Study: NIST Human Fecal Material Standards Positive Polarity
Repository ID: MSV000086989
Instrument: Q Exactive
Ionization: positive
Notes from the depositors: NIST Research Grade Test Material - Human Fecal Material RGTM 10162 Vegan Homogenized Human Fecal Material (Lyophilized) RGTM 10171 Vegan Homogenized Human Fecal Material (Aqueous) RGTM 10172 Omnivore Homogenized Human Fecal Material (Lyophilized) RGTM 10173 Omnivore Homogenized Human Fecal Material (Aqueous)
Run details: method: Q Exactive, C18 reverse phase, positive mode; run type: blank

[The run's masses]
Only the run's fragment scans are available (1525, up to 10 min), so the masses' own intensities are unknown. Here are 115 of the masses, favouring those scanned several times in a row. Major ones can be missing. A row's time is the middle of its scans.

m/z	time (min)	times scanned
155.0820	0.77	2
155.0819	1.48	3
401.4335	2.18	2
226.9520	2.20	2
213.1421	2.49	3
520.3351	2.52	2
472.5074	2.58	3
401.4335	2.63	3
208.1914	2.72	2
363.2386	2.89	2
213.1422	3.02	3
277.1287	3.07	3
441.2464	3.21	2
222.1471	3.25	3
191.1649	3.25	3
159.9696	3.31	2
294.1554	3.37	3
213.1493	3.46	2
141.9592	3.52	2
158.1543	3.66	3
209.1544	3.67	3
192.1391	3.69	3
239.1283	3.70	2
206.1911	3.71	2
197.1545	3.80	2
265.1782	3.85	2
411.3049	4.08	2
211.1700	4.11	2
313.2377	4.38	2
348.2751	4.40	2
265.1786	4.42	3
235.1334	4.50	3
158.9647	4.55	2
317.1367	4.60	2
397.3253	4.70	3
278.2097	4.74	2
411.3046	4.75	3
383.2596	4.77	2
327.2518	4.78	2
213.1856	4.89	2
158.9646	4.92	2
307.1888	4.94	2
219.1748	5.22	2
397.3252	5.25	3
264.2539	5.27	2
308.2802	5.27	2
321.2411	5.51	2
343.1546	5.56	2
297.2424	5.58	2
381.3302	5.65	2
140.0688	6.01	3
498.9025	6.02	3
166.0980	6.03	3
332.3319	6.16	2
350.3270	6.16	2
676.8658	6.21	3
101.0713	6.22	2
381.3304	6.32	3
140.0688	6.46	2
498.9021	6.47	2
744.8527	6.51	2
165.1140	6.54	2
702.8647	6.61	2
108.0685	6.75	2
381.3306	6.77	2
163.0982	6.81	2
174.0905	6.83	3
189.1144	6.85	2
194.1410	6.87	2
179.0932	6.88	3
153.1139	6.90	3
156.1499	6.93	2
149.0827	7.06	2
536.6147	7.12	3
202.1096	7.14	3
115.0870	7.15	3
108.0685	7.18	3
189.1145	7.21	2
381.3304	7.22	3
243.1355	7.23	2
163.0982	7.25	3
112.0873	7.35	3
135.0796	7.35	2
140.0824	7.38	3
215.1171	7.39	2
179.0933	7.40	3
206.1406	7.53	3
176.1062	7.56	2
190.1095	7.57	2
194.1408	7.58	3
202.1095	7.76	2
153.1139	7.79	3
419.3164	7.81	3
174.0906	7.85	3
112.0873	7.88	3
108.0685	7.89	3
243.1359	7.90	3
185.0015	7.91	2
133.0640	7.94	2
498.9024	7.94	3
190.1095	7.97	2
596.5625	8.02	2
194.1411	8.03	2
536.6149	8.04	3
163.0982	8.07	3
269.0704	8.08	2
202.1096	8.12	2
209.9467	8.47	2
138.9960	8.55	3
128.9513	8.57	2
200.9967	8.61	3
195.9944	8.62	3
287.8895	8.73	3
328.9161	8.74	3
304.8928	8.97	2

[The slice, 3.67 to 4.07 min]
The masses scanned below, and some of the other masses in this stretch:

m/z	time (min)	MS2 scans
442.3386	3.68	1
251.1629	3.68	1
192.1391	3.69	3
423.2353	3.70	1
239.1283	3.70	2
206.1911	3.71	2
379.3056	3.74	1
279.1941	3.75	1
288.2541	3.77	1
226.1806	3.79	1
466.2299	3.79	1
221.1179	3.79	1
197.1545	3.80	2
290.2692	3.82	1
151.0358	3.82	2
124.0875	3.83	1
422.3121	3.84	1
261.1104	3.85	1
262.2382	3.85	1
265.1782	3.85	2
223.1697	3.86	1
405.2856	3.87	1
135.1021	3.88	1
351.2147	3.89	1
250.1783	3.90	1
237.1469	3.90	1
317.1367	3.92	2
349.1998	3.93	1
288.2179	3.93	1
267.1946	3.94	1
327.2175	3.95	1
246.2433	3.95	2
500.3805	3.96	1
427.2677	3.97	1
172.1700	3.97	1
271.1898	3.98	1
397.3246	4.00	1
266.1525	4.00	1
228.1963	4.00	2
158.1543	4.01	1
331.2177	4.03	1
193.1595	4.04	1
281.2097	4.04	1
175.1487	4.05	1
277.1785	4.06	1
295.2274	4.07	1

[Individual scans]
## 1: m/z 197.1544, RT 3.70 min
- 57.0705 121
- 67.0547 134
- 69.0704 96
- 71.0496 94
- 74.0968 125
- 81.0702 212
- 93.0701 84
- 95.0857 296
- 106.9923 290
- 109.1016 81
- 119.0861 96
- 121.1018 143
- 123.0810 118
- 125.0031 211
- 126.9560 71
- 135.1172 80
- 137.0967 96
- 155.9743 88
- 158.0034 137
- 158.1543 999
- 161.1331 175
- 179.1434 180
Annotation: Composition C12H21O2+; not identified further. Some main peaks are unassigned, so the spectrum may be mixed.

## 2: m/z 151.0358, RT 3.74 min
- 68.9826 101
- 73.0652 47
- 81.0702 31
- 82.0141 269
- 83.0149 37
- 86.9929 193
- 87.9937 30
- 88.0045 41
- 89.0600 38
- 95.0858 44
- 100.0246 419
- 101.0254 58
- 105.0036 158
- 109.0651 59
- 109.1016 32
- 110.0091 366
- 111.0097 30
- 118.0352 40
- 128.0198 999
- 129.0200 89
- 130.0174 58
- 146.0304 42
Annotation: Probably not a sample metabolite as such: magnesium adduct ion, MgC5H7N2O2+. Confidence 0.79.

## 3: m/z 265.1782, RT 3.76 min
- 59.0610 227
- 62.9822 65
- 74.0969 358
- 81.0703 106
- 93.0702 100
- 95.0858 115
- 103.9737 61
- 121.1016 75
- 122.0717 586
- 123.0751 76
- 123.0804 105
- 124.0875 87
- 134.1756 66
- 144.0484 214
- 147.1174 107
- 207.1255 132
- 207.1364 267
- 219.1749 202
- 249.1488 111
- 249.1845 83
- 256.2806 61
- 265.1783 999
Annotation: Low-mass fragments fit 124.0875 C6H10N3+, 122.0717 C6H8N3+, 95.0858 C7H11+, 93.0702 C7H9+, 81.0703 C6H9+, 74.0969 C4H12N+, 59.0610 C2H7N2+.

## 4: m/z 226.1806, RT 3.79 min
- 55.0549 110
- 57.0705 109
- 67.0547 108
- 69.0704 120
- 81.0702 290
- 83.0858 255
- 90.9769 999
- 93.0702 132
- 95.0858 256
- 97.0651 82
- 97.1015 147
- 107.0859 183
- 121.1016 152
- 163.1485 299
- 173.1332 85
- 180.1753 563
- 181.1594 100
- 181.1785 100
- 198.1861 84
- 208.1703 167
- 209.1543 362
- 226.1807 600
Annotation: Ion formula probably C13H24NO2+. Confidence 0.88.
Peak assignments: 226.1807 = C13H24NO2+ (precursor) | 209.1543 = C13H21O2+ (NH3 lost) | 208.1703 = C13H22NO+ (H2O lost) | 198.1861 = C12H24NO+ (CO lost) | 181.1594 = C12H21O+ (CH3NO lost) | 180.1753 = C12H22N+ (CH2O2 lost) | 173.1332 = C13H17+ (2 H2O + NH3 lost) | 163.1485 = C12H19+ (CH5NO2 lost) | 121.1016 = C9H13+ | 107.0859 = C8H11+ | 97.1015 = C7H13+ | 97.0651 = C6H9O+ | 95.0858 = C7H11+ | 93.0702 = C7H9+ | 83.0858 = C6H11+ | 81.0702 = C6H9+ | 69.0704 = C5H9+ | 67.0547 = C5H7+ | 57.0705 = C4H9+ | 55.0549 = C4H7+

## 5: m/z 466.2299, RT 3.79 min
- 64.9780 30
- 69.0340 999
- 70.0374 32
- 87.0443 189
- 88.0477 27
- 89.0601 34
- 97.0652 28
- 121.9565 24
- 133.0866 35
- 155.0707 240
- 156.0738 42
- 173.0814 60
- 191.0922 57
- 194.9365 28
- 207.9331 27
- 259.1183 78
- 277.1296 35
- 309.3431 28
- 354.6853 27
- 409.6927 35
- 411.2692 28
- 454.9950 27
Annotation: Tentatively CC(O)CC(=O)OC(C)CC(=O)OC(C)CC(=O)OC(C)CC(=O)OC(C)CC(=O)O (C20H32O11, [M+NH4]+). Confidence 0.65. Class: Carboxylic acids and derivatives.
Structure candidates for C20H32O11 [M+NH4]+, most likely first: CC(O)CC(=O)OC(C)CC(=O)OC(C)CC(=O)OC(C)CC(=O)OC(C)CC(=O)O, p=65% | none of these, p=35%
Peak assignments: 259.1183 = C12H19O6+ | 191.0922 = C8H15O5+ | 173.0814 = C8H13O4+ | 155.0707 = C8H11O3+ | 87.0443 = C4H7O2+ | 69.0340 = C4H5O+

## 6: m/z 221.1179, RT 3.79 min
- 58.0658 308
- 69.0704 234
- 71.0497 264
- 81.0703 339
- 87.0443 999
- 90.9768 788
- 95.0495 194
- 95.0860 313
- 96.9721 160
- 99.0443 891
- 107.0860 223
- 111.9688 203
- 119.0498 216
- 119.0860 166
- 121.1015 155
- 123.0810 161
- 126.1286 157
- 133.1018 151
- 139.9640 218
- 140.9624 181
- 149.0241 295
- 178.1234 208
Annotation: Ion formula probably C13H17O3+. Confidence 0.87.
Peak assignments: 149.0241 = C8H5O3+ (C5H12 lost) | 133.1018 = C10H13+ (C3H4O3 lost) | 123.0810 = C8H11O+ (C5H6O2 lost) | 121.1015 = C9H13+ | 119.0860 = C9H11+ | 119.0498 = C8H7O+ | 107.0860 = C8H11+ | 99.0443 = C5H7O2+ | 95.0860 = C7H11+ | 95.0495 = C6H7O+ | 87.0443 = C4H7O2+ | 81.0703 = C6H9+ | 71.0497 = C4H7O+ | 69.0704 = C5H9+

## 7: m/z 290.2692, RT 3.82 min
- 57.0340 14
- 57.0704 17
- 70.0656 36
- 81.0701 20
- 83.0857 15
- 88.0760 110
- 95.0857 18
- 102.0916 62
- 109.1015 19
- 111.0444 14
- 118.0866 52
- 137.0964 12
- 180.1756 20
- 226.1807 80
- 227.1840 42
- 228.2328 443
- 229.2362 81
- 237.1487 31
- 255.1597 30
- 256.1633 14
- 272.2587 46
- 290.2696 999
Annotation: Ion formula probably C16H36NO3+. Confidence 0.86.
Peak assignments: 290.2696 = C16H36NO3+ (precursor) | 272.2587 = C16H34NO2+ (H2O lost) | 228.2328 = C14H30NO+ (C2H6O2 lost) | 118.0866 = C5H12NO2+ | 109.1015 = C8H13+ | 102.0916 = C5H12NO+ | 95.0857 = C7H11+ | 88.0760 = C4H10NO+ | 81.0701 = C6H9+ | 70.0656 = C4H8N+

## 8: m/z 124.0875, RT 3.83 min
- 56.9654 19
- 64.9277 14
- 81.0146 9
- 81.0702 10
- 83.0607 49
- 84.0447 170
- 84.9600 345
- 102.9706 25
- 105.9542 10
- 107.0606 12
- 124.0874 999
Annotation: Ion formula probably C6H10N3+. The call may need more than this one scan.

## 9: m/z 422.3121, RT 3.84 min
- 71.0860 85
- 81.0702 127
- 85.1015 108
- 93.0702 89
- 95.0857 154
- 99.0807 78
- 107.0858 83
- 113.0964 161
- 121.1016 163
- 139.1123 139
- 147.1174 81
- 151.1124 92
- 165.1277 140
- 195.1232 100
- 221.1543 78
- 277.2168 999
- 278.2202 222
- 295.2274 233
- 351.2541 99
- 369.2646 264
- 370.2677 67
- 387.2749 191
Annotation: C21H44NO7+; most likely C21H40O7 as [M+NH4]+. No structure assigned. Confidence 0.96. Class: Fatty Acyls.
Peak assignments: 387.2749 = C21H39O6+ (H2O + NH3 lost) | 369.2646 = C21H37O5+ (2 H2O + NH3 lost) | 351.2541 = C21H35O4+ | 295.2274 = C18H31O3+ | 277.2168 = C18H29O2+ | 221.1543 = C14H21O2+ | 195.1232 = C8H19O5+ | 165.1277 = C11H17O+ | 151.1124 = C10H15O+ | 147.1174 = C11H15+ | 139.1123 = C9H15O+ | 121.1016 = C9H13+ | 113.0964 = C7H13O+ | 107.0858 = C8H11+ | 99.0807 = C6H11O+ | 95.0857 = C7H11+ | 93.0702 = C7H9+ | 85.1015 = C6H13+ | 81.0702 = C6H9+ | 71.0860 = C5H11+

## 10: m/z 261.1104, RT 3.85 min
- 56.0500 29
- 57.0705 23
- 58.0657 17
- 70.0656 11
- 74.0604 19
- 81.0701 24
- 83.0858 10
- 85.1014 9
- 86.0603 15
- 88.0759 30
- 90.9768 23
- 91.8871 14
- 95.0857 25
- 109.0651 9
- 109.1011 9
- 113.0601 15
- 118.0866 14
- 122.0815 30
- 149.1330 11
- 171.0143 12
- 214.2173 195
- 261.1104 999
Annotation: Composition C13H18NaO4+; not identified further. Another ion of the same compound would help confirm this.

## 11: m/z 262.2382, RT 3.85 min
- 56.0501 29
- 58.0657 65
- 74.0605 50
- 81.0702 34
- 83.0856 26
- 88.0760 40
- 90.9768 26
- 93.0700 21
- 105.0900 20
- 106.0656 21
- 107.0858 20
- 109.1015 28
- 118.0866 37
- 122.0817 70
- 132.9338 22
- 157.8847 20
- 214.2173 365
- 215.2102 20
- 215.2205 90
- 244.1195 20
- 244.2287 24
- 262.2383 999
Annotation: Composition C14H32NO3+; not identified further. Confidence 0.98.
Peak assignments: 262.2383 = C14H32NO3+ (precursor) | 244.2287 = C14H30NO2+ (H2O lost) | 214.2173 = C13H28NO+ (CH4O2 lost) | 122.0817 = C4H12NO3+ | 118.0866 = C5H12NO2+ | 109.1015 = C8H13+ | 107.0858 = C8H11+ | 93.0700 = C7H9+ | 88.0760 = C4H10NO+ | 83.0856 = C6H11+ | 81.0702 = C6H9+ | 74.0605 = C3H8NO+ | 58.0657 = C3H8N+ | 56.0501 = C3H6N+

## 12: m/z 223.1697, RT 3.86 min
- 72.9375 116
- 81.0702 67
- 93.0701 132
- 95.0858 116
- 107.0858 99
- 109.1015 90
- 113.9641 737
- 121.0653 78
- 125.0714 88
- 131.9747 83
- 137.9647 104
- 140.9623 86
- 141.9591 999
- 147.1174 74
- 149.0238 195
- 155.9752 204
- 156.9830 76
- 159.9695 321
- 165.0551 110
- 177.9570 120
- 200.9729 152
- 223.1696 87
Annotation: C14H23O2+; most likely C14H22O2 as [M+H]+. No structure assigned. Some main peaks are unassigned, so the spectrum may be mixed.

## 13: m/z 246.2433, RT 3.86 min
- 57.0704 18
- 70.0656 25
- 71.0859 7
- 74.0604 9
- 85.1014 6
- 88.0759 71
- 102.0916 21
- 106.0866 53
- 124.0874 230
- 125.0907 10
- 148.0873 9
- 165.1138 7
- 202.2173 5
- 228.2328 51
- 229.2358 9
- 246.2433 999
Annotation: Composition C14H32NO2+; not identified further.

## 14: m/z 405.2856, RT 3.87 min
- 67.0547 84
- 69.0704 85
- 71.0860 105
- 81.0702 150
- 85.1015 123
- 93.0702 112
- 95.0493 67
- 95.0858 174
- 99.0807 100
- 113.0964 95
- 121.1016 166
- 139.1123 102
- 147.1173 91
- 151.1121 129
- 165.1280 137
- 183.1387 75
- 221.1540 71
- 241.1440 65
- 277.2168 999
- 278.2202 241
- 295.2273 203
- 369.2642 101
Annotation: Elutes with scan 9, and the two masses fit one molecule, C21H40O7, as [M+NH4]+ there and [M+H]+ here. Tentatively the lipid MG 18:1;O3 (C21H40O7, [M+H]+). Confidence 0.53.
Peak assignments: 369.2642 = C21H37O5+ (2 H2O lost) | 295.2273 = C18H31O3+ | 277.2168 = C18H29O2+ | 221.1540 = C14H21O2+ | 183.1387 = C11H19O2+ | 165.1280 = C11H17O+ | 151.1121 = C10H15O+ | 147.1173 = C11H15+ | 139.1123 = C9H15O+ | 121.1016 = C9H13+ | 113.0964 = C7H13O+ | 99.0807 = C6H11O+ | 95.0858 = C7H11+ | 95.0493 = C6H7O+ | 93.0702 = C7H9+ | 85.1015 = C6H13+ | 81.0702 = C6H9+ | 71.0860 = C5H11+ | 69.0704 = C5H9+ | 67.0547 = C5H7+

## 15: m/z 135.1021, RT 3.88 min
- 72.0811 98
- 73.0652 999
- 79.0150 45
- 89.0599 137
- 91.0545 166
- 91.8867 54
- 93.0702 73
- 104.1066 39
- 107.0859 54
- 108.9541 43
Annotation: Likely 2-(2-Ethoxyethoxy)ethanol, CCOCCOCCO (C6H14O3, [M+H]+). Confidence 0.78. Class: Organooxygen compounds. This scan alone may not settle the call.
Structure candidates for C6H14O3 [M+H]+, most likely first: 2-(2-Ethoxyethoxy)ethanol, CCOCCOCCO, p=78% | none of these, p=22%
Peak assignments: 89.0599 = C4H9O2+ (C2H6O lost) | 73.0652 = C4H9O+ (piece *CCOCC)

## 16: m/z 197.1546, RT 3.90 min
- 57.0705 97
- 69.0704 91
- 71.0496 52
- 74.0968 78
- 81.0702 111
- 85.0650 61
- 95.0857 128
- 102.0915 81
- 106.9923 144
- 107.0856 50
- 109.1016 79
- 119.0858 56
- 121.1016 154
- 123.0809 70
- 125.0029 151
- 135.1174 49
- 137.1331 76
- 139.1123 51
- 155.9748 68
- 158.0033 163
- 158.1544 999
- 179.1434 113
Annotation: C12H21O2+; most likely C12H20O2 as [M+H]+. No structure assigned. Some main peaks are unassigned, so the spectrum may be mixed.

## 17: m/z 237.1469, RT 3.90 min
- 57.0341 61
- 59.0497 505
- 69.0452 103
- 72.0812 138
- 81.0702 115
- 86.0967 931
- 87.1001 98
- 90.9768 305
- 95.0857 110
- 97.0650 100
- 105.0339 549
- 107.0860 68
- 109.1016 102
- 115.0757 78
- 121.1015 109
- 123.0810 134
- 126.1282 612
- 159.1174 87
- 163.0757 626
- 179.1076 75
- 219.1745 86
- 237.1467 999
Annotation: Low-mass fragments fit 126.1282 C8H16N+, 121.1015 C9H13+, 115.0757 C6H11O2+, 109.1016 C8H13+, 97.0650 C6H9O+, 95.0857 C7H11+, 86.0967 C5H12N+, 81.0702 C6H9+, 72.0812 C4H10N+, 59.0497 C3H7O+, 57.0341 C3H5O+.

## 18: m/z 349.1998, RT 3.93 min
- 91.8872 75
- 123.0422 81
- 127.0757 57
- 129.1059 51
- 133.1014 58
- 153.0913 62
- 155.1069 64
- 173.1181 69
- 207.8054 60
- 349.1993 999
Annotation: Composition C18H30NaO5+; not identified further. Another ion of the same compound would help confirm this. Confidence 0.97.
Peak assignments: 349.1993 = C18H30NaO5+ (precursor) | 173.1181 = C9H17O3+ | 155.1069 = C9H15O2+ | 153.0913 = C9H13O2+ | 133.1014 = C10H13+ | 127.0757 = C7H11O2+ | 123.0422 = C5H8NaO2+

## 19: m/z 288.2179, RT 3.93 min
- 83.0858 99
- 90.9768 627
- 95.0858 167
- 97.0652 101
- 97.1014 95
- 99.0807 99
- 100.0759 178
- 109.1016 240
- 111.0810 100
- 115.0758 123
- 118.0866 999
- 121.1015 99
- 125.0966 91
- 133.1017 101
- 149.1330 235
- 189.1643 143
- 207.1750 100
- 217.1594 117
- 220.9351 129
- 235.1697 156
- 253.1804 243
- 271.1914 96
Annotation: Composition C15H30NO4+; not identified further. Confidence 0.93.
Peak assignments: 271.1914 = C15H27O4+ (NH3 lost) | 253.1804 = C15H25O3+ (H2O + NH3 lost) | 235.1697 = C15H23O2+ (2 H2O + NH3 lost) | 217.1594 = C15H21O+ | 207.1750 = C14H23O+ | 189.1643 = C14H21+ | 149.1330 = C11H17+ | 133.1017 = C10H13+ | 125.0966 = C8H13O+ | 121.1015 = C9H13+ | 115.0758 = C6H11O2+ | 111.0810 = C7H11O+ | 109.1016 = C8H13+ | 99.0807 = C6H11O+ | 97.1014 = C7H13+ | 97.0652 = C6H9O+ | 95.0858 = C7H11+ | 83.0858 = C6H11+

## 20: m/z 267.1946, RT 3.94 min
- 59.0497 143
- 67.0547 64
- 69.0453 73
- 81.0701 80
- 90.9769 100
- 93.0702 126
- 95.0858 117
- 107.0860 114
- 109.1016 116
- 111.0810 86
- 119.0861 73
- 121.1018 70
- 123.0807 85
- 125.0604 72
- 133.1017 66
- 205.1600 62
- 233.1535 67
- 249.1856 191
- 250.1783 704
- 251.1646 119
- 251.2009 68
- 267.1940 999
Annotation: Low-mass fragments fit 133.1017 C10H13+, 125.0604 C7H9O2+, 123.0807 C8H11O+, 121.1018 C9H13+, 119.0861 C9H11+, 111.0810 C7H11O+, 109.1016 C8H13+, 107.0860 C8H11+, 95.0858 C7H11+, 93.0702 C7H9+, 81.0701 C6H9+, 67.0547 C5H7+, 59.0497 C3H7O+.

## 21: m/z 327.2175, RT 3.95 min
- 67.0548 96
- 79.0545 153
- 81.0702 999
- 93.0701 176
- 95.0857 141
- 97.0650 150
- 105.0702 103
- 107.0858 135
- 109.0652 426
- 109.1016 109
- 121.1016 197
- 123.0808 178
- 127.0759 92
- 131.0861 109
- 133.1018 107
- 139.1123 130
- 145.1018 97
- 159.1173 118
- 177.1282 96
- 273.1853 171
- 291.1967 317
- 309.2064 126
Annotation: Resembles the [M+H-H2O]+ spectrum of FA 18:2;O3 (m/z 311.2217); the precursor differs by +O. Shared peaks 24, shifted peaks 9. Ion formula C18H31O5+. The link is tentative.
Peak assignments: 309.2064 = C18H29O4+ (H2O lost) | 291.1967 = C18H27O3+ (2 H2O lost) | 273.1853 = C18H25O2+ (3 H2O lost) | 177.1282 = C12H17O+ | 159.1173 = C12H15+ | 145.1018 = C11H13+ | 139.1123 = C9H15O+ | 133.1018 = C10H13+ | 131.0861 = C10H11+ | 127.0759 = C7H11O2+ | 123.0808 = C8H11O+ | 121.1016 = C9H13+ | 109.1016 = C8H13+ | 109.0652 = C7H9O+ | 107.0858 = C8H11+ | 105.0702 = C8H9+ | 97.0650 = C6H9O+ | 95.0857 = C7H11+ | 93.0701 = C7H9+ | 81.0702 = C6H9+ | 79.0545 = C6H7+ | 67.0548 = C5H7+

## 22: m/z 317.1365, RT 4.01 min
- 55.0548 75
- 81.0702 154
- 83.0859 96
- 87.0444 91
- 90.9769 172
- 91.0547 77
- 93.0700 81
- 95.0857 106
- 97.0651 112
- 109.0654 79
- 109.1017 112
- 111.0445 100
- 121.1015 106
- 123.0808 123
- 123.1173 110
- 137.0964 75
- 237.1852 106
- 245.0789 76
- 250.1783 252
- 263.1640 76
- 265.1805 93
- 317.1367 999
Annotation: Low-mass fragments fit 137.0964 C9H13O+, 123.1173 C9H15+, 123.0808 C8H11O+, 121.1015 C9H13+, 111.0445 C6H7O2+, 109.1017 C8H13+, 109.0654 C7H9O+, 97.0651 C6H9O+, 95.0857 C7H11+, 93.0700 C7H9+, 91.0547 C7H7+, 87.0444 C4H7O2+, 83.0859 C6H11+, 81.0702 C6H9+, 55.0548 C4H7+.

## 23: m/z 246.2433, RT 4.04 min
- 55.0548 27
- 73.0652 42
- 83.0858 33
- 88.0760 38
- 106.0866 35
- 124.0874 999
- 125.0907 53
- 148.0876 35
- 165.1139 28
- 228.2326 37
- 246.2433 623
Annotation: Ion formula probably C14H32NO2+.

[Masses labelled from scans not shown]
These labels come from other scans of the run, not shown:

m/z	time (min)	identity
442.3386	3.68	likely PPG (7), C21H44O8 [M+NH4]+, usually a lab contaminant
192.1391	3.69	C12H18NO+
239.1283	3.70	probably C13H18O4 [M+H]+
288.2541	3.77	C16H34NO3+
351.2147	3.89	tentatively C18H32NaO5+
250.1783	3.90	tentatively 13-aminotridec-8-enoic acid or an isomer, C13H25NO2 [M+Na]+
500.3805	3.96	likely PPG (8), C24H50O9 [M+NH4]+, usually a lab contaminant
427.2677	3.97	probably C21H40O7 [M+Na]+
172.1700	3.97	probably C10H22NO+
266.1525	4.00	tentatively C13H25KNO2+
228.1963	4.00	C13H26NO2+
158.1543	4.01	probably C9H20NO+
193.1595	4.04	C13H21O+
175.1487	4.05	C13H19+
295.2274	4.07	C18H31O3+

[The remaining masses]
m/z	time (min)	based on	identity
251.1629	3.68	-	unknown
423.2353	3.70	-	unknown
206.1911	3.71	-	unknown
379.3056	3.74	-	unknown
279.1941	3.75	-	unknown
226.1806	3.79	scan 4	tentatively C13H24NO2+
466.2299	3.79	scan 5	tentatively CC(O)CC(=O)OC(C)CC(=O)OC(C)CC(=O)OC(C)CC(=O)OC(C)CC(=O)O, C20H32O11 [M+NH4]+
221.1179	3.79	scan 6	tentatively C13H17O3+
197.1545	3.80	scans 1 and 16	probably C12H20O2 [M+H]+ (the spectrum may be mixed)
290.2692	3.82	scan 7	tentatively C16H36NO3+
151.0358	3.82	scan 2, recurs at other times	probably a magnesium adduct ion (perhaps background, or a peak's tail)
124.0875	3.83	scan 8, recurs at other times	tentatively C6H10N3+ (perhaps background, or a peak's tail)
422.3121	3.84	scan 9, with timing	probably [M+NH4]+ of the molecule that gives 405.2856 (tentatively MG 18:1;O3)
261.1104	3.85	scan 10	probably C13H18NaO4+
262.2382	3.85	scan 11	C14H32NO3+
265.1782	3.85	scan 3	unknown
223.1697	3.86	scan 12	probably C14H22O2 [M+H]+ (the spectrum may be mixed)
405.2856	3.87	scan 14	tentatively MG 18:1;O3, C21H40O7 [M+H]+
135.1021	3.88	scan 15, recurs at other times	likely 2-(2-Ethoxyethoxy)ethanol, C6H14O3 [M+H]+, usually a lab contaminant (perhaps background, or a peak's tail)
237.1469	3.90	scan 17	unknown
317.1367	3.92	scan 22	unknown
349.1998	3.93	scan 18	probably C18H30NaO5+
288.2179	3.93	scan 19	C15H30NO4+
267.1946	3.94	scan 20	unknown
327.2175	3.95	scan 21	C18H31O5+
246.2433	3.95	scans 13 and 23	probably C14H32NO2+
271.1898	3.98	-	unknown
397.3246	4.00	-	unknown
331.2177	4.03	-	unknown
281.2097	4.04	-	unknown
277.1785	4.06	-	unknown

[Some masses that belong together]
- At 3.87 min, 2 masses probably come from one molecule, tentatively MG 18:1;O3 (C21H40O7): 405.2856 [M+H]+ and 422.3121 [M+NH4]+.